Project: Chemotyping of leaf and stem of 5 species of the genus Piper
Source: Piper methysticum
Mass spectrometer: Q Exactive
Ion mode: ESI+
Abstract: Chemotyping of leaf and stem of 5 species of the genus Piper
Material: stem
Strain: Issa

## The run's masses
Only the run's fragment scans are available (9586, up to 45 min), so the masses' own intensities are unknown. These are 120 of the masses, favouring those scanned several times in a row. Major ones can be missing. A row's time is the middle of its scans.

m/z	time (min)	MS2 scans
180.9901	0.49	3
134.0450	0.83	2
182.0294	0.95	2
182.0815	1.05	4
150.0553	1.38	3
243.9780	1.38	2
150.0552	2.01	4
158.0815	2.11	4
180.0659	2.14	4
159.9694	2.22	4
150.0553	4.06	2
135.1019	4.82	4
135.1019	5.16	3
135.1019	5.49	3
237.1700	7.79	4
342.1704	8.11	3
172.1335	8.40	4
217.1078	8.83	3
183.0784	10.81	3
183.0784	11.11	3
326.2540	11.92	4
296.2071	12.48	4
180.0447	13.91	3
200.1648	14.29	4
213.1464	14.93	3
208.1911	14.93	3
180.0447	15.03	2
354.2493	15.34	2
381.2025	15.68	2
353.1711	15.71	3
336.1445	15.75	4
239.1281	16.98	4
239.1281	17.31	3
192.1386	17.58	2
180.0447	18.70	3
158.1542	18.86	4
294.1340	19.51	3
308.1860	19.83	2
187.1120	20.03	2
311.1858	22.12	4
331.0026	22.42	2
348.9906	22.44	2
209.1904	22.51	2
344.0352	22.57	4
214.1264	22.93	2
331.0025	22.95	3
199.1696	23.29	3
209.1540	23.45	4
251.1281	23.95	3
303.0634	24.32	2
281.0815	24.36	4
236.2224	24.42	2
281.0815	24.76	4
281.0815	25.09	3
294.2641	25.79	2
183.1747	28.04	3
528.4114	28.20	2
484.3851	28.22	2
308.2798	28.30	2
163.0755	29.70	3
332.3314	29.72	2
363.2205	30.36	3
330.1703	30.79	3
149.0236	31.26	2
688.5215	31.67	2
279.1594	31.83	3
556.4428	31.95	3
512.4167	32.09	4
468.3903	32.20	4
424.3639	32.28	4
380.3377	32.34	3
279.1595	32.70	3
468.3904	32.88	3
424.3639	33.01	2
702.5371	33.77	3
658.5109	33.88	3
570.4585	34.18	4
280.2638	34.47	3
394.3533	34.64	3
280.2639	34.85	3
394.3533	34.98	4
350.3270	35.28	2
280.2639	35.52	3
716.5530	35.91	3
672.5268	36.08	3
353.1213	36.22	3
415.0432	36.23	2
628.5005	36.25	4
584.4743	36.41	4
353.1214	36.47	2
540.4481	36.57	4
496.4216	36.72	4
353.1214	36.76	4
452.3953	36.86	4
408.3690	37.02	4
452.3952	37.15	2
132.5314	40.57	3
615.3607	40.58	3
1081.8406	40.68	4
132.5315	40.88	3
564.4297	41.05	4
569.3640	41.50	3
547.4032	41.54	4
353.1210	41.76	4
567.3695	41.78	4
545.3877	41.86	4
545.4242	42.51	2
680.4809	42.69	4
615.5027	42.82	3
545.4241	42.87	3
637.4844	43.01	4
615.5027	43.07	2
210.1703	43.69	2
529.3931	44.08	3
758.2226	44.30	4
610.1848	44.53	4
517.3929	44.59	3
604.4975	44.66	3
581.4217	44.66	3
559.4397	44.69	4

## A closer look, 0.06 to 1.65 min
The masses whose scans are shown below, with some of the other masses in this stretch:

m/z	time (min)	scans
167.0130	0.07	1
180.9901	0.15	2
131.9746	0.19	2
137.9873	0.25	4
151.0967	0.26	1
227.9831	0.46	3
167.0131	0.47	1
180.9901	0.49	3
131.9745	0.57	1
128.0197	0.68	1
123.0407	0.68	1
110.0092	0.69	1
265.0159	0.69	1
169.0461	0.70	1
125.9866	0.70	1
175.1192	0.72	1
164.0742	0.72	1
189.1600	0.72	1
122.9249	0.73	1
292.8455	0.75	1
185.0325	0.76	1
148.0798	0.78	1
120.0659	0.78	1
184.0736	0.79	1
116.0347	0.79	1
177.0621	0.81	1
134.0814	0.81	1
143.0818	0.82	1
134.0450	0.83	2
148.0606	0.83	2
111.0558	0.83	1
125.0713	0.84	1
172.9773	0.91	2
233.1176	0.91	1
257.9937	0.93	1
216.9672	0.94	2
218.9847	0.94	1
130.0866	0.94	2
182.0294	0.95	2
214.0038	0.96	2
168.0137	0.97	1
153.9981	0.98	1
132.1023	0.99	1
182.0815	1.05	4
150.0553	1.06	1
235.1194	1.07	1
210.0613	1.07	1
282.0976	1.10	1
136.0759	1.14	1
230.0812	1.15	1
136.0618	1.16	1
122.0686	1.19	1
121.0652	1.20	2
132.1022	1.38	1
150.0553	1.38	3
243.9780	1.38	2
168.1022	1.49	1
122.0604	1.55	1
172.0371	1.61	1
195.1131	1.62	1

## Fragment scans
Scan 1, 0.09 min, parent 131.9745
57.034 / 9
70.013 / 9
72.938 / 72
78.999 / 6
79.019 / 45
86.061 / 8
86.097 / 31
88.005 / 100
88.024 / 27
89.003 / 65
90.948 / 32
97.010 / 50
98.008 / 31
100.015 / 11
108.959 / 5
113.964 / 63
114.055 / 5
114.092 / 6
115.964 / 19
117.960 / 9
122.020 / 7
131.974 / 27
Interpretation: Likely iron adduct ion: FeC2H6NO2+.

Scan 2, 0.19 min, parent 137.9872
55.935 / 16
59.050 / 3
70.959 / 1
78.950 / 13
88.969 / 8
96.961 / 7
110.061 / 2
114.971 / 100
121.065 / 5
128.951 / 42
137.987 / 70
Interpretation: Likely iron adduct ion: FeC4H6N2+.

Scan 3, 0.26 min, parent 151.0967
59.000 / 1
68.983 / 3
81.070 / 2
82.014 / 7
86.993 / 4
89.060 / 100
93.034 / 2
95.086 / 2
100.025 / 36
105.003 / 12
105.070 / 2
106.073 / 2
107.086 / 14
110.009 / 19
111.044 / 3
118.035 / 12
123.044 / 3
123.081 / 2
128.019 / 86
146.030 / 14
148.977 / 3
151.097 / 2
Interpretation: [M+H]+ of C6H14O4, probably Triethylene glycol, OCCOCCOCCO. Some main peaks are unassigned, so the spectrum may be mixed.

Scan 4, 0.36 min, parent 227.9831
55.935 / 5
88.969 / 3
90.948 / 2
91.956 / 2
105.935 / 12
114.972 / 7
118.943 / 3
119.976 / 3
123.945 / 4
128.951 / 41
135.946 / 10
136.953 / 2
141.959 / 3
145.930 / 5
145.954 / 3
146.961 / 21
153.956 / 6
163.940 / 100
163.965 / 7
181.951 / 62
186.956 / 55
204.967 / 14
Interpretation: Reads as inorganic or metal-containing ion.

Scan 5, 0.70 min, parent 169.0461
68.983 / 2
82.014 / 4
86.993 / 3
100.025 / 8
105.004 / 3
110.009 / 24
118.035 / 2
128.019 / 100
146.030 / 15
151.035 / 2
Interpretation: Likely magnesium adduct ion: MgC5H9N2O3+.

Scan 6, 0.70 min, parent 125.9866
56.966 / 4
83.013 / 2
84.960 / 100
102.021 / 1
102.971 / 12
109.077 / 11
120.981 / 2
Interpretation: Likely calcium adduct ion: CaC3H4NO2+.

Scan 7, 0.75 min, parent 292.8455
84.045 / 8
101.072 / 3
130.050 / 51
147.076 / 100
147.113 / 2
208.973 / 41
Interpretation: Reads as inorganic or metal-containing ion. This scan alone may not settle the call.

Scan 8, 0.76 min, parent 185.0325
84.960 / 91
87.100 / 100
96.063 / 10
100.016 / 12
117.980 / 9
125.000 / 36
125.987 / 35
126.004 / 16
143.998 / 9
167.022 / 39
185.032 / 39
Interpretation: Best ion formula, uncertain: C5H10KN2O3+. This ion alone may not settle the call.

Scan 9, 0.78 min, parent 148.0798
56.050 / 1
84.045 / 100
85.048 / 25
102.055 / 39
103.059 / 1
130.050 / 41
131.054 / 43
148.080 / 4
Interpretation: [M+H]+ of C5H10N2O3, probably Glutamine, NC(=O)CCC(N)C(=O)O. Likely class: Carboxylic acids and derivatives. What was isolated is the M+1 isotope of that ion.

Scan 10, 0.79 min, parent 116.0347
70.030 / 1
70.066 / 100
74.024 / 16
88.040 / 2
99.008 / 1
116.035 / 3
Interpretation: The ion is C4H6NO3+. Some main peaks are unassigned, so the spectrum may be mixed.

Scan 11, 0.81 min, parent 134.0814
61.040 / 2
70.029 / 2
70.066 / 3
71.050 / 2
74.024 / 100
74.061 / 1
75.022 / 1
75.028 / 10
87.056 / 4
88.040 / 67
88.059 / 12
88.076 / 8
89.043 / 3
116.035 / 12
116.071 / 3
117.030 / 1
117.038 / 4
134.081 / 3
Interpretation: Tentatively 2-amino-4-hydroxypentanoic acid, CC(O)CC(N)C(=O)O (C5H11NO3, [M+H]+). Likely class: Carboxylic acids and derivatives.
Fragment ions: m/z 74.024 C2H4NO2+ (loss of C3H8O); m/z 88.040 C3H6NO2+ (loss of C2H6O); m/z 88.076 C4H10NO+ (loss of CH2O2); m/z 134.081 C5H12NO3+ precursor
Ranked candidates for C5H11NO3 [M+H]+: 2-amino-4-hydroxypentanoic acid, CC(O)CC(N)C(=O)O 0.63; CCC(O)C(N)C(=O)O 0.04; 2-Amino-4-hydroxy-3-methylbutanoic acid, CC(CO)C(N)C(=O)O 0.03; other 0.30

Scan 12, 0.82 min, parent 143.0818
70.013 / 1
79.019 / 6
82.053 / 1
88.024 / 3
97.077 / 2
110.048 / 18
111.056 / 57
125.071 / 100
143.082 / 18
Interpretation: C6H11N2O2+; most likely C6H10N2O2 as [M+H]+. No structure assigned.
Fragment ions: m/z 79.019 C5H3O+; m/z 110.048 C5H6N2O+•; m/z 111.056 C5H7N2O+ (loss of CH4O); m/z 125.071 C6H9N2O+ (loss of H2O); m/z 143.082 C6H11N2O2+ precursor
Ranked candidates for C6H10N2O2 [M+H]+: 2-(1H-imidazol-5-yl)-1-methoxyethanol, COC(O)Cc1cnc[nH]1 0.30; other 0.70

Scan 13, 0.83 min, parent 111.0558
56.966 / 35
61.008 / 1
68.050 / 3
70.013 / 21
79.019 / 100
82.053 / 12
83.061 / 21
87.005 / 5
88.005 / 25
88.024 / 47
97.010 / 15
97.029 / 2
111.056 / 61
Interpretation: C5H7N2O+; most likely C5H6N2O as [M+H]+. No structure assigned.

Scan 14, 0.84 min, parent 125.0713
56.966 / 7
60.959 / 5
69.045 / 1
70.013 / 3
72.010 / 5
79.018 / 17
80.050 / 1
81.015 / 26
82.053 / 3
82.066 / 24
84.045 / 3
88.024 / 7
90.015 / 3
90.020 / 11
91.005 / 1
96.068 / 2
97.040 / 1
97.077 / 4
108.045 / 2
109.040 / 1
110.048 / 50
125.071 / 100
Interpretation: Comes out with scan 12, and together they fit one molecule, C6H10N2O2, as [M+H]+ there and [M+H-H2O]+ here. That would make the ion C6H9N2O+.
Fragment ions: m/z 79.018 C5H3O+ (loss of CH6N2); m/z 82.066 C5H8N+ (loss of HNCO); m/z 84.045 C4H6NO+ (loss of C2H3N); m/z 97.077 C5H9N2+ (loss of CO); m/z 108.045 C6H6NO+ (loss of NH3); m/z 110.048 C5H6N2O+•; m/z 125.071 C6H9N2O+ precursor
Ranked candidates for C6H8N2O [M+H]+: 2-methoxy-3-methylpyrazine, COc1nccnc1C 0.11; 3-(methylamino)-1H-pyridin-4-one, CNc1c[nH]ccc1=O 0.03; 2-Methoxy-6-methylpyrazine, COc1cncc(C)n1 0.03; other 0.83

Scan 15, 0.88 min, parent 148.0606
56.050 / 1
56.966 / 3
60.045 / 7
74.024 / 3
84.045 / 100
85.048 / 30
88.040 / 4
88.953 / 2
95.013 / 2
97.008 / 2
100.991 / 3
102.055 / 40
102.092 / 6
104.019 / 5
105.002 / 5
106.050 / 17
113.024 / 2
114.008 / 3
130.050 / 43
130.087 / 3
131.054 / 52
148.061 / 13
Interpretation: C5H9NO4, seen as [M+H]+; assigned to glutamic acid, NC(CCC(=O)O)C(=O)O. Likely class: Carboxylic acids and derivatives.
Fragment ions: m/z 60.045 C2H6NO+ (loss of C3H4O3); m/z 84.045 C4H6NO+ (loss of CH2O2 + H2O); m/z 88.040 C3H6NO2+ (loss of C2H4O2); m/z 102.055 C4H8NO2+ (loss of CH2O2); m/z 106.050 C3H8NO3+ (loss of C2H2O); m/z 130.050 C5H8NO3+ (loss of H2O); m/z 148.061 C5H10NO4+ precursor
Ranked candidates for C5H9NO4 [M+H]+: glutamic acid, NC(CCC(=O)O)C(=O)O 0.93; other 0.07

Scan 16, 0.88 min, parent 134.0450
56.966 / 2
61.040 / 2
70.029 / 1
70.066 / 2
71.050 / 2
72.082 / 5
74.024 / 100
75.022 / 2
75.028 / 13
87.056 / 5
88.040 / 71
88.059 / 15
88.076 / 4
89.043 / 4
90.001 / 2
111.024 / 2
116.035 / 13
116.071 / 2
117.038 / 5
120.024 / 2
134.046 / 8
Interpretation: C4H7NO4, seen as [M+H]+; assigned to Aspartic acid, NC(CC(=O)O)C(=O)O. Likely class: Carboxylic acids and derivatives.
Fragment ions: m/z 74.024 C2H4NO2+ (loss of C2H4O2); m/z 88.040 C3H6NO2+ (loss of CH2O2); m/z 116.035 C4H6NO3+ (loss of H2O); m/z 134.046 C4H8NO4+ precursor
Ranked candidates for C4H7NO4 [M+H]+: Aspartic acid, NC(CC(=O)O)C(=O)O 1.00; other 0.00

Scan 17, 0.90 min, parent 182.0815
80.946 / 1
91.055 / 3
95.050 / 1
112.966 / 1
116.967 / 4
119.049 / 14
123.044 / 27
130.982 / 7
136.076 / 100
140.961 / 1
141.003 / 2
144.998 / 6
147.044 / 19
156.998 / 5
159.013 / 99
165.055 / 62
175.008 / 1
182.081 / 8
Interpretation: [M+H]+ of C9H11NO3, probably Tyrosine, NC(Cc1ccc(O)cc1)C(=O)O. Likely class: Carboxylic acids and derivatives.
Fragment ions: m/z 119.049 C8H7O+ (loss of CH5NO2); m/z 123.044 C7H7O2+ (loss of C2H5NO); m/z 136.076 C8H10NO+ tyrosine immonium; m/z 147.044 C9H7O2+ (loss of H2O + NH3); m/z 165.055 C9H9O3+ (loss of NH3); m/z 182.081 C9H12NO3+ precursor
Ranked candidates for C9H11NO3 [M+H]+: Tyrosine, NC(Cc1ccc(O)cc1)C(=O)O 0.87; other 0.13

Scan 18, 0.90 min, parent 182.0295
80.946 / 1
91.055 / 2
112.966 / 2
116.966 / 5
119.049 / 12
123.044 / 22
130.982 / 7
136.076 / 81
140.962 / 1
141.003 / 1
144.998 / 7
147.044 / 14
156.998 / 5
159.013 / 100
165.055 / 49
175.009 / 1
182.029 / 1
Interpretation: No confident match or formula.

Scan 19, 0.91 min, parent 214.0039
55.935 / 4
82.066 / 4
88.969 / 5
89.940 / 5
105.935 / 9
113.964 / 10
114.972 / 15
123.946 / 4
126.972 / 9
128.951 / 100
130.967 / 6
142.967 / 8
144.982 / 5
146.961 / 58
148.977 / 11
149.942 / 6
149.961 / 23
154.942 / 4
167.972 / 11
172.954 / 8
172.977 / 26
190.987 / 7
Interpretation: Reads as inorganic or metal-containing ion.

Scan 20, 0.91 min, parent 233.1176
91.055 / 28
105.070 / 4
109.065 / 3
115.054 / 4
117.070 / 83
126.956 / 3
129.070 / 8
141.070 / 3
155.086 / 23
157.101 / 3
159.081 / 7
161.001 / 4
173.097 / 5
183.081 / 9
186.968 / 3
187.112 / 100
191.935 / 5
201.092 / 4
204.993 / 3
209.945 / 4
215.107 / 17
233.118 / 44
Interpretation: [M+H]+, C14H16O3, COC1=CC(=O)OC(CCc2ccccc2)C1, Dihydrokavain [level 2]. Class: Phenylpropanoids and polyketides > Kavalactones.
Fragment ions: m/z 91.055 C7H7+ benzyl/tropylium; m/z 105.070 C8H9+ from *CCc1ccccc1; m/z 109.065 C7H9O+; m/z 115.054 C9H7+; m/z 117.070 C9H9+; m/z 129.070 C10H9+; m/z 141.070 C11H9+ (loss of C3H8O3); m/z 155.086 C12H11+ (loss of C2H6O3); m/z 157.101 C12H13+ (loss of C2H4O3); m/z 159.081 C11H11O+ (loss of C3H6O2); m/z 173.097 C12H13O+ (loss of C2H4O2); m/z 183.081 C13H11O+; m/z 187.112 C13H15O+ (loss of CH2O2); m/z 201.092 C13H13O2+ (loss of CH4O); m/z 215.107 C14H15O2+ (loss of H2O); m/z 233.118 C14H17O3+ precursor

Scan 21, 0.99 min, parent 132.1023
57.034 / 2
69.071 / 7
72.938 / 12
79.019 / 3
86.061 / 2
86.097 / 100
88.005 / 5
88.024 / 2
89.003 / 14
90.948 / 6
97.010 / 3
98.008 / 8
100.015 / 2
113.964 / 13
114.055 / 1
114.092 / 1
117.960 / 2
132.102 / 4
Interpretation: C6H14NO2+; most likely C6H13NO2 as [M+H]+. No structure assigned. Likely class: Carboxylic acids and derivatives.
Fragment ions: m/z 69.071 C5H9+ (loss of CH5NO2); m/z 86.097 C5H12N+ (loss of CH2O2); m/z 132.102 C6H14NO2+ precursor
Ranked candidates for C6H13NO2 [M+H]+: Leucine, CC(C)CC(N)C(=O)O 0.13; Isoleucine, CCC(C)C(N)C(=O)O 0.06; Norleucine, CCCCC(N)C(=O)O 0.04; other 0.77

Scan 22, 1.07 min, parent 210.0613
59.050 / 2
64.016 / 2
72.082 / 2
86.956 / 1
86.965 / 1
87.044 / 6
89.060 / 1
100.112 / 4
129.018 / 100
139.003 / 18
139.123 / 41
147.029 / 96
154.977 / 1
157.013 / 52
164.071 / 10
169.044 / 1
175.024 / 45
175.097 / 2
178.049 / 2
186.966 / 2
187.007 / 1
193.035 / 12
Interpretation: C6H8O7, seen as [M+NH4]+; assigned to Citric acid, O=C(O)CC(O)(CC(=O)O)C(=O)O. Likely class: Carboxylic acids and derivatives.
Fragment ions: m/z 87.044 C4H7O2+; m/z 129.018 C5H5O4+; m/z 147.029 C5H7O5+ (loss of CH5NO2); m/z 157.013 C6H5O5+ (loss of 2 H2O + NH3); m/z 175.024 C6H7O6+ (loss of H2O + NH3); m/z 193.035 C6H9O7+ (loss of NH3)
Ranked candidates for C6H8O7 [M+NH4]+: Citric acid, O=C(O)CC(O)(CC(=O)O)C(=O)O 0.90; other 0.10

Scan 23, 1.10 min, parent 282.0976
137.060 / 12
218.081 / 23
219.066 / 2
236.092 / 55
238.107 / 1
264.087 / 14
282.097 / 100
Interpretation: C13H16NO6+; most likely C13H15NO6 as [M+H]+. No structure assigned.
Fragment ions: m/z 137.060 C8H9O2+; m/z 218.081 C12H12NO3+ (loss of CH2O2 + H2O); m/z 236.092 C12H14NO4+ (loss of CH2O2); m/z 264.087 C13H14NO5+ (loss of H2O); m/z 282.097 C13H16NO6+ precursor
Ranked candidates for C13H15NO6 [M+H]+: O=C(O)CCC(=NCCc1ccc(O)c(O)c1)C(=O)O (in silico) 0.09; O=C(O)C(Cc1ccc(O)c(O)c1)N1CC(O)CC1=O 0.08; O=C(CCC(=O)C(=O)O)NCCc1ccc(O)c(O)c1 (in silico) 0.04; C=CC1=C(C=CO)C(=O)N(C(CCC(=O)O)C(=O)O)C1 0.03; other 0.76

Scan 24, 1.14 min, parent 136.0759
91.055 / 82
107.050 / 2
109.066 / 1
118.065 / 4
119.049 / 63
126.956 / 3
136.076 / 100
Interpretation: The ion is C8H10NO+. Possibly formed in the source.
Fragment ions: m/z 91.055 C7H7+ (loss of CH3NO); m/z 118.065 C8H8N+ (loss of H2O); m/z 119.049 C8H7O+ (loss of NH3); m/z 136.076 C8H10NO+ precursor

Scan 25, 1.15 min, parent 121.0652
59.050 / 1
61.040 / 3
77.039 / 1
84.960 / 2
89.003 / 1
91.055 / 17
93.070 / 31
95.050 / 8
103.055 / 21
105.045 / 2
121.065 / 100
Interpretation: The ion is C8H9O+.
Fragment ions: m/z 77.039 C6H5+ (loss of C2H4O); m/z 91.055 C7H7+ (loss of CH2O); m/z 93.070 C7H9+ (loss of CO); m/z 95.050 C6H7O+ (loss of C2H2); m/z 103.055 C8H7+ (loss of H2O); m/z 121.065 C8H9O+ precursor

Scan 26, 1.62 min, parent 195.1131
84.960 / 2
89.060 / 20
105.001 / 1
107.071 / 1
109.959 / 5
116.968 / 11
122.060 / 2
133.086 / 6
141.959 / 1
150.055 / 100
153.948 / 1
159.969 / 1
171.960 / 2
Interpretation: C10H15N2O2+; most likely C10H14N2O2 as [M+H]+. No structure assigned.
Fragment ions: m/z 150.055 C8H8NO2+ (loss of C2H7N)

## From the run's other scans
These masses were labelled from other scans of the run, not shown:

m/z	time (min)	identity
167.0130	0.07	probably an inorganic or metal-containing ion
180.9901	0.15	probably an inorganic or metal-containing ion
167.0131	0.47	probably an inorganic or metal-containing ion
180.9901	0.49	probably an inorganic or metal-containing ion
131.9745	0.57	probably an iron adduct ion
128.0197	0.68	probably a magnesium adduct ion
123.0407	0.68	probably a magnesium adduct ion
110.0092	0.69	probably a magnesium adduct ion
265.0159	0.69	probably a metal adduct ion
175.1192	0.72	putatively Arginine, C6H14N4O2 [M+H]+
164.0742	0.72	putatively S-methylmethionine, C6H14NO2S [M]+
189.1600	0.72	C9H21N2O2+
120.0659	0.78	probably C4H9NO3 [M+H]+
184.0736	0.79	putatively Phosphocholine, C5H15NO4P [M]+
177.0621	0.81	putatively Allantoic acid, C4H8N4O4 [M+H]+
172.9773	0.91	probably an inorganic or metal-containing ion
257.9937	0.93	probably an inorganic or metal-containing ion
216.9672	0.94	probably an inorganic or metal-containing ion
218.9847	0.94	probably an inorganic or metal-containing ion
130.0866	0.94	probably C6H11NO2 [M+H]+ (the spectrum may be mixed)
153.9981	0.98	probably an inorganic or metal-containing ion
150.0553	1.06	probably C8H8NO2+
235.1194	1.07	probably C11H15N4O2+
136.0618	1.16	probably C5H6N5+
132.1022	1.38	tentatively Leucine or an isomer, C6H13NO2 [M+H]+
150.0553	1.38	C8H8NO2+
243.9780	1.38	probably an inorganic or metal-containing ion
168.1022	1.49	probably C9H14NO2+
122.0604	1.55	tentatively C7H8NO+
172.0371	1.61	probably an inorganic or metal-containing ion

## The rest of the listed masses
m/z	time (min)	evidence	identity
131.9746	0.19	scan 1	probably an iron adduct ion
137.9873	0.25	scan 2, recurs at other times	probably an iron adduct ion (perhaps background, or a peak's tail)
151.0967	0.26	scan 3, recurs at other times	likely Triethylene glycol, C6H14O4 [M+H]+ (the spectrum may be mixed), usually a lab contaminant (perhaps background, or a peak's tail)
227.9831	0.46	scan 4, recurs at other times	probably an inorganic or metal-containing ion (perhaps background, or a peak's tail)
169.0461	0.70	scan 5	probably a magnesium adduct ion
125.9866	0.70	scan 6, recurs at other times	probably a calcium adduct ion (perhaps background, or a peak's tail)
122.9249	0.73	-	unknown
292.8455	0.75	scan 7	probably an inorganic or metal-containing ion
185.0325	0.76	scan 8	tentatively C5H10KN2O3+
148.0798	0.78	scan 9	perhaps an isotope peak of C5H11N2O3+
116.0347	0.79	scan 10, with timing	probably [M+H-H2O]+ of the molecule that gives 134.0450 (Aspartic acid)
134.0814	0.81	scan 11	tentatively 2-amino-4-hydroxypentanoic acid, C5H11NO3 [M+H]+
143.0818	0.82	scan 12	probably C6H10N2O2 [M+H]+
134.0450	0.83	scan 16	Aspartic acid, C4H7NO4 [M+H]+
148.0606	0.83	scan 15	glutamic acid, C5H9NO4 [M+H]+
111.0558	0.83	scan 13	probably C5H6N2O [M+H]+
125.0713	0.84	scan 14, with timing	probably [M+H-H2O]+ of the molecule that gives 143.0818 (C6H10N2O2)
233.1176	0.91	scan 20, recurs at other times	putatively Dihydrokavain, C14H16O3 [M+H]+ (perhaps background, or a peak's tail)
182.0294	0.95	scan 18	unknown
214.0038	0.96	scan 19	probably an inorganic or metal-containing ion
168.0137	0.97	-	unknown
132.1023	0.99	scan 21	probably C6H13NO2 [M+H]+
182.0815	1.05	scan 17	likely Tyrosine, C9H11NO3 [M+H]+
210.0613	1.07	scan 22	Citric acid, C6H8O7 [M+NH4]+
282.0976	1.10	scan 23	probably C13H15NO6 [M+H]+
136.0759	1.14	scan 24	C8H10NO+
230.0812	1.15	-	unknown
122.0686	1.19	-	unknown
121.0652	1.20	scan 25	C8H9O+
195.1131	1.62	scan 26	probably C10H14N2O2 [M+H]+

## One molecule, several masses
- At 0.82 min, 2 masses probably come from one molecule, C6H10N2O2: 143.0818 [M+H]+ and 125.0713 [M+H-H2O]+.
- At 0.83 min, 2 masses probably come from one molecule, Aspartic acid (C4H7NO4): 134.0450 [M+H]+ and 116.0347 [M+H-H2O]+.